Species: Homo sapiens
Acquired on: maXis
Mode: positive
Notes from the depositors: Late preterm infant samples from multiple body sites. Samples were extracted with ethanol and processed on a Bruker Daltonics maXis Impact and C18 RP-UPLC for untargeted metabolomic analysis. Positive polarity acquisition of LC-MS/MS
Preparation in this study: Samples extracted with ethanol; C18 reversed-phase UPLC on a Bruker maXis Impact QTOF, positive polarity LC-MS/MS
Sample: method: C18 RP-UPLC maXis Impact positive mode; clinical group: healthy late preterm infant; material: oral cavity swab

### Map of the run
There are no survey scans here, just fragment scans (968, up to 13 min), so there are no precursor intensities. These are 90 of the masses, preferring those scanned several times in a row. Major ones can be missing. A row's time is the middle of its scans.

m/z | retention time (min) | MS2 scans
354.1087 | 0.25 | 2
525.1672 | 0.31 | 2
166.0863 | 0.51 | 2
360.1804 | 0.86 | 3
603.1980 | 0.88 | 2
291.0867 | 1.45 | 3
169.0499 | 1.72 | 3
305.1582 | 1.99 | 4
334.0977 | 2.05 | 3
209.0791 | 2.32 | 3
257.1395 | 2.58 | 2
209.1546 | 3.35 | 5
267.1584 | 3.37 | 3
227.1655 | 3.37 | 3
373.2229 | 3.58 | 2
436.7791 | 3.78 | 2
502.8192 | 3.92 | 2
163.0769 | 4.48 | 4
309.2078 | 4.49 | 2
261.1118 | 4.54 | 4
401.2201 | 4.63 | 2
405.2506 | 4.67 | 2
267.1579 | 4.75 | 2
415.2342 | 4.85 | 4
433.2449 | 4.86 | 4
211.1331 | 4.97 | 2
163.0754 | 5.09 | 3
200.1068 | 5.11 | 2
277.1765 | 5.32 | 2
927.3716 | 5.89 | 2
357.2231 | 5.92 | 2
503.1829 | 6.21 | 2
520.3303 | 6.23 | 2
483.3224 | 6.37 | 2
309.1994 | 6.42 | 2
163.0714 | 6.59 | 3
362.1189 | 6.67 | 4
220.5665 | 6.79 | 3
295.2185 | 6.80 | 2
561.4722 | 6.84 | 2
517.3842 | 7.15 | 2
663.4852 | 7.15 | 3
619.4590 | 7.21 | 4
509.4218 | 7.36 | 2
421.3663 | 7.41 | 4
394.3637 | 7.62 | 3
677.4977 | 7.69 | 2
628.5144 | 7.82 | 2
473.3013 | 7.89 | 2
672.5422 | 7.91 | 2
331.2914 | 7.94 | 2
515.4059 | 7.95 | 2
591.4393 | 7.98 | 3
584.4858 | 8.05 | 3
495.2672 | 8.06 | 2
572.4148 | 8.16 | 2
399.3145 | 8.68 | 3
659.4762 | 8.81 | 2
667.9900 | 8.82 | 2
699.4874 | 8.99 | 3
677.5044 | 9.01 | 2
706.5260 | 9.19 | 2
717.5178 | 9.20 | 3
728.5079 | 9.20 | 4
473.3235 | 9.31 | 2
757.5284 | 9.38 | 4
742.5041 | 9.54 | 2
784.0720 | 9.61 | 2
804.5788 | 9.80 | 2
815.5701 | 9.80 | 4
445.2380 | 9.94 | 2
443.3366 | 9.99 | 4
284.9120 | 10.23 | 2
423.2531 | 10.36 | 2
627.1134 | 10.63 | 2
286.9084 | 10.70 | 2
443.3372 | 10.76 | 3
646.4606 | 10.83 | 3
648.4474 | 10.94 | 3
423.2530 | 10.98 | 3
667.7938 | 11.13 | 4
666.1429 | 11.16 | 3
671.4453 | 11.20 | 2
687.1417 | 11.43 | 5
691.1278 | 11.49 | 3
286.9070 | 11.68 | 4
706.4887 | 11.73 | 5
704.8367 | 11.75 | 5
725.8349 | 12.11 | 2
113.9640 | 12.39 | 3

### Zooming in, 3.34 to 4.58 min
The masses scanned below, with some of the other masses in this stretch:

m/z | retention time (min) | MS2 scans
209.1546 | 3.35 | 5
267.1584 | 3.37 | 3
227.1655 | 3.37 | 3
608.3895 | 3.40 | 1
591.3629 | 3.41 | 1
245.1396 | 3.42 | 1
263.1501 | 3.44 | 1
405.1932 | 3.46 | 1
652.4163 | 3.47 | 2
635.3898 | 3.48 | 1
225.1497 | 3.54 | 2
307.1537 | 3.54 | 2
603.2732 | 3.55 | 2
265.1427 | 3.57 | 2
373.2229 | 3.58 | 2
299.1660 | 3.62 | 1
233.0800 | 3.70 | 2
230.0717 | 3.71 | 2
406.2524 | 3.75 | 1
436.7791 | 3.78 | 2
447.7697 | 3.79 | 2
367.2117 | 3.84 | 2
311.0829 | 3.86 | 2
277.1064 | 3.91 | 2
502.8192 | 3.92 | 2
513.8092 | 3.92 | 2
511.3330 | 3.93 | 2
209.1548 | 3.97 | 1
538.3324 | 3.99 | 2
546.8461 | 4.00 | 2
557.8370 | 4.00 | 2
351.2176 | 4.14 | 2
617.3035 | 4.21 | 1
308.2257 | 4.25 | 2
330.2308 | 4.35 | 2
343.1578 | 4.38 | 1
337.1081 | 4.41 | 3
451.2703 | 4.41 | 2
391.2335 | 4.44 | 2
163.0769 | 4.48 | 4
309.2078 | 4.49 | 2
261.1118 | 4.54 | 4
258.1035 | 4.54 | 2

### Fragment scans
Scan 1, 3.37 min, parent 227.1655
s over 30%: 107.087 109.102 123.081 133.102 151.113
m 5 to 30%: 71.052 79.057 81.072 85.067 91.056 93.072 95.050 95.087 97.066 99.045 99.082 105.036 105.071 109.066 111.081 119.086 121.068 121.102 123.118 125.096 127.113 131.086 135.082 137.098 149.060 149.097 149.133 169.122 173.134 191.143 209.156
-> Likely formula C13H22O3 ([M+H]+, ion C13H23O3+). Confidence 0.79.
Fragment ions:
  81.072: C6H9+ (loss of C7H14O3)
  85.067: C5H9O+ (loss of C8H14O2)
  91.056: C7H7+
  93.072: C7H9+ (loss of C6H14O3)
  95.050: C6H7O+ (loss of C7H16O2)
  95.087: C7H11+ (loss of C6H12O3)
  97.066: C6H9O+ (loss of C7H14O2)
  99.045: C5H7O2+ (loss of C8H16O)
  99.082: C6H11O+ (loss of C7H12O2)
  105.071: C8H9+
  107.087: C8H11+ (loss of C5H12O3)
  109.066: C7H9O+ (loss of C6H14O2)
  109.102: C8H13+ (loss of C5H10O3)
  111.081: C7H11O+ (loss of C6H12O2)
  119.086: C9H11+
  121.102: C9H13+ (loss of C4H10O3)
  123.081: C8H11O+ (loss of C5H12O2)
  123.118: C9H15+ (loss of C4H8O3)
  125.096: C8H13O+ (loss of C5H10O2)
  127.113: C8H15O+ (loss of C5H8O2)
  131.086: C10H11+
  133.102: C10H13+
  137.098: C9H13O+ (loss of C4H10O2)
  149.097: C10H13O+
  149.133: C11H17+ (loss of C2H6O3)
  151.113: C10H15O+ (loss of C3H8O2)
  169.122: C10H17O2+ (loss of C3H6O)
  173.134: C13H17+ (loss of 3 H2O)
  191.143: C13H19O+ (loss of 2 H2O)
  209.156: C13H21O2+ (loss of H2O)

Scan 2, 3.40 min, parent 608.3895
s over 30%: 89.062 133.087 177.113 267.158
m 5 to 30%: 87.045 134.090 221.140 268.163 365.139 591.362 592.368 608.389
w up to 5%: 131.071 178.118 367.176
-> Formula C26H54O14, ion [M+NH4]+. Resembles HO-PEG13-OH (OCCOCCOCCOCCOCCOCCOCCOCCOCCOCCOCCOCCOCCO) but not peak for peak; possibly an isomer.
Fragment ions:
  87.045: C4H7O2+
  89.062: C4H9O2+
  133.087: C6H13O3+
  177.113: C8H17O4+
  221.140: C10H21O5+
  608.389: C26H58NO14+ (precursor)

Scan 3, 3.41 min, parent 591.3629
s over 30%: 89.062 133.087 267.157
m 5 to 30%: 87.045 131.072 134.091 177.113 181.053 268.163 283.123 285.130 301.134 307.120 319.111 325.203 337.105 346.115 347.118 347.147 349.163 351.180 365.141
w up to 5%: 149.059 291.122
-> Comes out with scan 2, and together they fit one molecule, C26H54O14, as [M+NH4]+ there and [M+H]+ here. Likely HO-PEG13-OH, OCCOCCOCCOCCOCCOCCOCCOCCOCCOCCOCCOCCOCCO (C26H54O14, [M+H]+). Confidence 0.74. Likely class: Organooxygen compounds.
Fragment ions:
  87.045: C4H7O2+
  89.062: C4H9O2+
  131.072: C6H11O3+
  133.087: C6H13O3+
  149.059: C9H9O2+
  177.113: C8H17O4+
  285.130: C21H17O+
  307.120: C16H19O6+
  325.203: C18H29O5+
  347.118: C11H23O12+
Candidates for C26H54O14 [M+H]+, with the chance of each:
  HO-PEG13-OH, OCCOCCOCCOCCOCCOCCOCCOCCOCCOCCOCCOCCOCCO, p=74%
  something else, p=26%

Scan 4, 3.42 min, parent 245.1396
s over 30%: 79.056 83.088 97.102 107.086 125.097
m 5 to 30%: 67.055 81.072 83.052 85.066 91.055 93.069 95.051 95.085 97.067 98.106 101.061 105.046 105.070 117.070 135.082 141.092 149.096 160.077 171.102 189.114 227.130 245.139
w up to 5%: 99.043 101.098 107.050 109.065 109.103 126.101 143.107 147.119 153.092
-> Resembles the [M+H]+ spectrum of Azelaic acid (O=C(O)CCCCCCCC(=O)O, m/z 189.1121); the precursor differs by +C3H4O. (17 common, 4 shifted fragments) That gives C12H20O5 ([M+H]+). The link is tentative.
Fragment ions:
  67.055: C5H7+ (loss of C7H14O5)
  79.056: C6H7+ (loss of C6H14O5)
  81.072: C6H9+ (loss of C6H12O5)
  83.088: C6H11+ (loss of C6H10O5)
  85.066: C5H9O+ (loss of C7H12O4)
  91.055: C7H7+
  93.069: C7H9+ (loss of C5H12O5)
  97.102: C7H13+ (loss of C5H8O5)
  101.098: C6H13O+ (loss of C6H8O4)
  107.086: C8H11+ (loss of C4H10O5)
  109.103: C8H13+ (loss of C4H8O5)
  117.070: C9H9+
  125.097: C8H13O+ (loss of C4H8O4)
  135.082: C9H11O+
  141.092: C8H13O2+ (loss of C4H8O3)
  143.107: C8H15O2+ (loss of C4H6O3)
  149.096: C10H13O+
  153.092: C9H13O2+ (loss of C3H8O3)
  171.102: C9H15O3+ (loss of C3H6O2)
  189.114: C9H17O4+ (loss of C3H4O)
  227.130: C12H19O4+ (loss of H2O)
  245.139: C12H21O5+ (precursor)

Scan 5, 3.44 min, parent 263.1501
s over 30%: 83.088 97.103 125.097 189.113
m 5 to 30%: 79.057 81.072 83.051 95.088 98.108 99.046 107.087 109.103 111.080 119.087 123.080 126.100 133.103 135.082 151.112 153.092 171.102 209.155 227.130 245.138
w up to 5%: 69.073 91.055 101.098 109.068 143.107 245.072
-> Tentative: MG 9:1;O2 (C12H22O6, [M+H]+). Compound class: monoacylglycerol.
Fragment ions:
  83.051: C5H7O+ (loss of C7H16O5)
  83.088: C6H11+ (loss of C6H12O6)
  91.055: C7H7+
  97.103: C7H13+ (loss of C5H10O6)
  107.087: C8H11+
  109.103: C8H13+ (loss of C4H10O6)
  111.080: C7H11O+ (loss of C5H12O5)
  125.097: C8H13O+ (loss of C4H10O5)
  135.082: C9H11O+
  143.107: C8H15O2+ (loss of C4H8O4)
  153.092: C9H13O2+
  171.102: C9H15O3+ (loss of C3H8O3)
  189.113: C9H17O4+ (loss of C3H6O2)
  227.130: C12H19O4+ (loss of 2 H2O)
  245.138: C12H21O5+ (loss of H2O)

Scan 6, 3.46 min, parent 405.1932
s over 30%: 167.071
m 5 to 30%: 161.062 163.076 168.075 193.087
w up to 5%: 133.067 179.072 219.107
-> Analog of Hexahydrocurcumin (COc1cc(CCC(=O)CC(O)CCc2ccc(O)c(OC)c2)ccc1O); mass difference +30.0106, +CH2O. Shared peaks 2, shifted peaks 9. Formula C22H28O7, [M+H]+. Treat the relationship as a lead only.
Fragment ions:
  161.062: C10H9O2+
  163.076: C10H11O2+
  167.071: C9H11O3+
  179.072: C10H11O3+
  193.087: C11H13O3+

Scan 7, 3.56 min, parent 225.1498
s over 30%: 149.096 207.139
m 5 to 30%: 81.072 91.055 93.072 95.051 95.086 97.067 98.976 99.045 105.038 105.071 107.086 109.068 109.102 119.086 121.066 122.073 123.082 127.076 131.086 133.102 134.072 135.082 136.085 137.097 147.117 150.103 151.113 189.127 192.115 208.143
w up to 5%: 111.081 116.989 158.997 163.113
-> Likely formula C13H20O3 ([M+H]+, ion C13H21O3+). Confidence 0.97.
Fragment ions:
  81.072: C6H9+ (loss of C7H12O3)
  91.055: C7H7+ (loss of C6H14O3)
  93.072: C7H9+ (loss of C6H12O3)
  95.051: C6H7O+ (loss of C7H14O2)
  95.086: C7H11+ (loss of C6H10O3)
  99.045: C5H7O2+ (loss of C8H14O)
  105.071: C8H9+ (loss of C5H12O3)
  107.086: C8H11+ (loss of C5H10O3)
  109.102: C8H13+ (loss of C5H8O3)
  111.081: C7H11O+ (loss of C6H10O2)
  119.086: C9H11+ (loss of C4H10O3)
  121.066: C8H9O+ (loss of C5H12O2)
  123.082: C8H11O+ (loss of C5H10O2)
  127.076: C7H11O2+ (loss of C6H10O)
  131.086: C10H11+
  133.102: C10H13+ (loss of C3H8O3)
  135.082: C9H11O+ (loss of C4H10O2)
  137.097: C9H13O+ (loss of C4H8O2)
  147.117: C11H15+ (loss of C2H6O3)
  149.096: C10H13O+ (loss of C3H8O2)
  151.113: C10H15O+ (loss of C3H6O2)
  163.113: C11H15O+ (loss of C2H6O2)
  189.127: C13H17O+ (loss of 2 H2O)
  207.139: C13H19O2+ (loss of H2O)

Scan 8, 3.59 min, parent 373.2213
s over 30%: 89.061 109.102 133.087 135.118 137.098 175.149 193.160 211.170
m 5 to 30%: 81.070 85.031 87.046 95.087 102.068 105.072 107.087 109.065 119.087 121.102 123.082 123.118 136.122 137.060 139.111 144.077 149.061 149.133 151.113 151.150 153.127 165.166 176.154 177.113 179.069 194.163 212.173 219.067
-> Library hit: CC1=C(CCC(C)OC2OC(CO)C(O)C(O)C2O)C(C)(C)CC(=O)C1; C19H32O7; [M+H]+. Isomers are not excluded.
Fragment ions:
  81.070: C6H9+
  95.087: C7H11+
  105.072: C8H9+
  107.087: C8H11+
  109.065: C7H9O+
  109.102: C8H13+
  119.087: C9H11+
  121.102: C9H13+
  123.082: C8H11O+
  123.118: C9H15+
  135.118: C10H15+
  137.098: C9H13O+
  139.111: C9H15O+
  149.133: C11H17+
  151.113: C10H15O+
  151.150: C11H19+
  153.127: C10H17O+
  165.166: C12H21+
  175.149: C13H19+ (loss of C6H14O7)
  193.160: C13H21O+ (loss of C6H12O6)
  211.170: C13H23O2+ (loss of C6H10O5)

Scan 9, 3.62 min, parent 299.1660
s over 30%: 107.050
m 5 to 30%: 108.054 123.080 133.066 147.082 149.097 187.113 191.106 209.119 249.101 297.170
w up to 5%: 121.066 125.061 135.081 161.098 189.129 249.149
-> The ion is C19H23O3+. Confidence 1.00.
Fragment ions:
  107.050: C7H7O+ (loss of C12H16O2)
  121.066: C8H9O+ (loss of C11H14O2)
  123.080: C8H11O+ (loss of C11H12O2)
  125.061: C7H9O2+ (loss of C12H14O)
  133.066: C9H9O+ (loss of C10H14O2)
  135.081: C9H11O+ (loss of C10H12O2)
  147.082: C10H11O+ (loss of C9H12O2)
  149.097: C10H13O+ (loss of C9H10O2)
  161.098: C11H13O+ (loss of C8H10O2)
  187.113: C13H15O+ (loss of C6H8O2)
  189.129: C13H17O+ (loss of C6H6O2)
  191.106: C12H15O2+ (loss of C7H8O)
  209.119: C12H17O3+ (loss of C7H6)
  249.149: C15H21O3+ (loss of C4H2)

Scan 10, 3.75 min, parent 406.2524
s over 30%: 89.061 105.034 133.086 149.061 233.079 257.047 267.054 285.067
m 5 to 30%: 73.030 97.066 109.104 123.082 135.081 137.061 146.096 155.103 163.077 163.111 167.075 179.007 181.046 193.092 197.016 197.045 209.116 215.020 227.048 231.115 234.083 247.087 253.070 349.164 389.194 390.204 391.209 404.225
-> Small ions: 89.061 C4H9O2+, 73.030 C3H5O2+. Possible markers: 89.061 (polyethylene glycol unit).

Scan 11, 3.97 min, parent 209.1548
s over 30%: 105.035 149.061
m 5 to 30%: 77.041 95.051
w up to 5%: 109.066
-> The ion is C13H21O2+. Confidence 0.99.
Fragment ions:
  77.041: C6H5+ (loss of C7H16O2)
  95.051: C6H7O+ (loss of C7H14O)
  105.035: C7H5O+
  109.066: C7H9O+ (loss of C6H12O)

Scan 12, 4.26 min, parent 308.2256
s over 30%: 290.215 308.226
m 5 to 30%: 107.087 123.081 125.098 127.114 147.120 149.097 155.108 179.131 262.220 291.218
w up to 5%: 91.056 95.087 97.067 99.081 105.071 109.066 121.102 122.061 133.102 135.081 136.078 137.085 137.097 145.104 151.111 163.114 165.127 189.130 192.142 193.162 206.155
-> Likely formula C18H29NO3 ([M+H]+, ion C18H30NO3+). Confidence 0.93.
Fragment ions:
  91.056: C7H7+
  95.087: C7H11+
  97.067: C6H9O+
  99.081: C6H11O+
  105.071: C8H9+
  107.087: C8H11+
  109.066: C7H9O+ (loss of C11H21NO2)
  121.102: C9H13+ (loss of C9H17NO3)
  122.061: C7H8NO+ (loss of C11H22O2)
  123.081: C8H11O+ (loss of C10H19NO2)
  125.098: C8H13O+ (loss of C10H17NO2)
  127.114: C8H15O+ (loss of C10H15NO2)
  133.102: C10H13+ (loss of C8H17NO3)
  135.081: C9H11O+ (loss of C9H19NO2)
  136.078: C8H10NO+ (loss of C10H20O2)
  137.097: C9H13O+ (loss of C9H17NO2)
  149.097: C10H13O+ (loss of C8H17NO2)
  151.111: C10H15O+ (loss of C8H15NO2)
  155.108: C9H15O2+ (loss of C9H15NO)
  163.114: C11H15O+ (loss of C7H15NO2)
  165.127: C11H17O+ (loss of C7H13NO2)
  189.130: C13H17O+ (loss of C5H13NO2)
  206.155: C13H20NO+ (loss of C5H10O2)
  262.220: C17H28NO+ (loss of CH2O2)
  290.215: C18H28NO2+ (loss of H2O)
  308.226: C18H30NO3+ (precursor)

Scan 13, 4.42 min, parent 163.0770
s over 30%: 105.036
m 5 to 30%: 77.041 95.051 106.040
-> The ion is C10H11O2+. Much of the strong signal is not assigned to this ion.

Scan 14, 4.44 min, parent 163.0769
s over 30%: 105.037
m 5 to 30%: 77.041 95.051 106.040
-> The ion is C10H11O2+. Much of the strong signal is not assigned to this ion.

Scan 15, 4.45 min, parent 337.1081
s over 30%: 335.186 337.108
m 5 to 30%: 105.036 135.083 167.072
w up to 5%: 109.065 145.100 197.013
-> Best ion formula, uncertain: C18H18NaO5+. A better scan would help confirm this. Much of the strong signal is not assigned to this ion.

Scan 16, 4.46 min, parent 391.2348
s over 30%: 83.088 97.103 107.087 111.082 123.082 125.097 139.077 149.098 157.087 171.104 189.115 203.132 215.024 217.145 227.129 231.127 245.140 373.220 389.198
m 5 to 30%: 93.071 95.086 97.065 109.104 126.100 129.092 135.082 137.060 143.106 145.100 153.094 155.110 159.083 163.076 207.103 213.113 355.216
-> Best ion formula, uncertain: C19H35O8+.
Fragment ions:
  83.088: C6H11+
  93.071: C7H9+
  95.086: C7H11+
  97.065: C6H9O+
  97.103: C7H13+
  107.087: C8H11+
  111.082: C7H11O+
  123.082: C8H11O+
  125.097: C8H13O+
  129.092: C7H13O2+
  135.082: C9H11O+
  137.060: C8H9O2+
  139.077: C8H11O2+
  143.106: C8H15O2+
  145.100: C11H13+
  149.098: C10H13O+
  153.094: C9H13O2+
  157.087: C8H13O3+
  159.083: C11H11O+
  163.076: C10H11O2+
  171.104: C9H15O3+
  189.115: C9H17O4+
  207.103: C12H15O3+
  213.113: C11H17O4+ (loss of C8H18O4)
  217.145: C11H21O4+ (loss of C8H14O4)
  227.129: C12H19O4+ (loss of C7H16O4)
  231.127: C11H19O5+ (loss of C8H16O3)
  245.140: C12H21O5+ (loss of C7H14O3)
  355.216: C19H31O6+ (loss of 2 H2O)
  373.220: C19H33O7+ (loss of H2O)

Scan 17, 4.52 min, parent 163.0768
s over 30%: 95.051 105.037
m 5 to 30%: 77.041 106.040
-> The ion is C10H11O2+. Much of the strong signal is not assigned to this ion.

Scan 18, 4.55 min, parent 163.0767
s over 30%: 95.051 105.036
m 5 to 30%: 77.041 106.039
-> The ion is C10H11O2+. Much of the strong signal is not assigned to this ion.

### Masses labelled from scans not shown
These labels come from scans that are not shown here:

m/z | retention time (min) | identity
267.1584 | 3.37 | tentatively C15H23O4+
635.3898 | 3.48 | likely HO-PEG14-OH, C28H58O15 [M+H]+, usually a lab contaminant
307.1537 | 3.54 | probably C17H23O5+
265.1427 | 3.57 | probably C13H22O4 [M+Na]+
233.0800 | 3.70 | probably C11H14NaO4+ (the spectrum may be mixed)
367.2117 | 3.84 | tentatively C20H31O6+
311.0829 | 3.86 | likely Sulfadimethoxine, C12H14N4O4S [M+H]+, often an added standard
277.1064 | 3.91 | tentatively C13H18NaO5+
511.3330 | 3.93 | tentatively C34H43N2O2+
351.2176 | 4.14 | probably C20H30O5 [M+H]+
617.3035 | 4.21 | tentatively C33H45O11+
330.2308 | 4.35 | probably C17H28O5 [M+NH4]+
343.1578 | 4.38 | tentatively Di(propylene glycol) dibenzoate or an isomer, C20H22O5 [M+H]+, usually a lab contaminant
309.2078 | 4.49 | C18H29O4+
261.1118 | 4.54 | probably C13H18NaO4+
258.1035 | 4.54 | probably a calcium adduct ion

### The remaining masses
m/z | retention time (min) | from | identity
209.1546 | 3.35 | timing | probably [M+H-H2O]+ of the molecule that gives 227.1655 (C13H22O3)
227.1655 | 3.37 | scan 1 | probably C13H22O3 [M+H]+
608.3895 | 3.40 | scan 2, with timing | probably [M+NH4]+ of the molecule that gives 591.3629 (likely HO-PEG13-OH), usually a lab contaminant
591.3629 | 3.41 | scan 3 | likely HO-PEG13-OH, C26H54O14 [M+H]+, usually a lab contaminant
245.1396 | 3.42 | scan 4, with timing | probably [M+H-H2O]+ of the molecule that gives 263.1501 (tentatively MG 9:1;O2 or an isomer)
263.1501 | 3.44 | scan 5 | tentatively MG 9:1;O2 or an isomer, C12H22O6 [M+H]+
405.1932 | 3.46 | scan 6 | probably C22H28O7 [M+H]+
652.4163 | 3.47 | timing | probably [M+NH4]+ of the molecule that gives 635.3898 (likely HO-PEG14-OH), usually a lab contaminant
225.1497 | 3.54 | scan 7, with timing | probably [M+H-H2O]+ of the molecule that gives 265.1427 (C13H22O4)
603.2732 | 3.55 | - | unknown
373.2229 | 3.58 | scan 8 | putatively CC1=C(CCC(C)OC2OC(CO)C(O)C(O)C2O)C(C)(C)CC(=O)C1 or an isomer, C19H32O7 [M+H]+
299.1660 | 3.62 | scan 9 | C19H23O3+
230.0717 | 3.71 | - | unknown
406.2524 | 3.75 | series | likely an ethoxylated polymer, in a series with steps of C2H4O
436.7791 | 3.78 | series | likely an ethoxylated polymer, in a series with steps of C2H4O
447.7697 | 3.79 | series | likely an ethoxylated polymer, in a series with steps of C2H4O
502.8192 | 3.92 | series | likely an ethoxylated polymer, in a series with steps of C2H4O
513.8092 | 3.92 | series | likely an ethoxylated polymer, in a series with steps of C2H4O
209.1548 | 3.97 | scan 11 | C13H21O2+
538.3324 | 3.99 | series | likely an ethoxylated polymer, in a series with steps of C2H4O
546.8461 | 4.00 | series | likely an ethoxylated polymer, in a series with steps of C2H4O
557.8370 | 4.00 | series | likely an ethoxylated polymer, in a series with steps of C2H4O
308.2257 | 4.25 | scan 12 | probably C18H29NO3 [M+H]+
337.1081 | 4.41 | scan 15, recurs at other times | tentatively C18H18NaO5+ (the spectrum may be mixed) (perhaps background, or a peak's tail)
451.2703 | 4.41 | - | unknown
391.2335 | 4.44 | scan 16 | tentatively C19H35O8+
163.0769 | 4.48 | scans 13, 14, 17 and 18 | probably C10H11O2+ (the spectrum may be mixed)

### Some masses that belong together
- At 3.37 min, 2 masses probably come from one molecule, C13H22O3: 227.1655 [M+H]+ and 209.1546 [M+H-H2O]+.
- At 3.41 min, 2 masses probably come from one molecule, likely HO-PEG13-OH (C26H54O14), usually a lab contaminant: 591.3629 [M+H]+ and 608.3895 [M+NH4]+.
- At 3.44 min, 2 masses probably come from one molecule, tentatively MG 9:1;O2 or an isomer (C12H22O6): 263.1501 [M+H]+ and 245.1396 [M+H-H2O]+.
- At 3.48 min, 2 masses probably come from one molecule, likely HO-PEG14-OH (C28H58O15), usually a lab contaminant: 635.3898 [M+H]+ and 652.4163 [M+NH4]+.
- At 3.57 min, 2 masses probably come from one molecule, C13H22O4: 265.1427 [M+Na]+ and 225.1497 [M+H-H2O]+.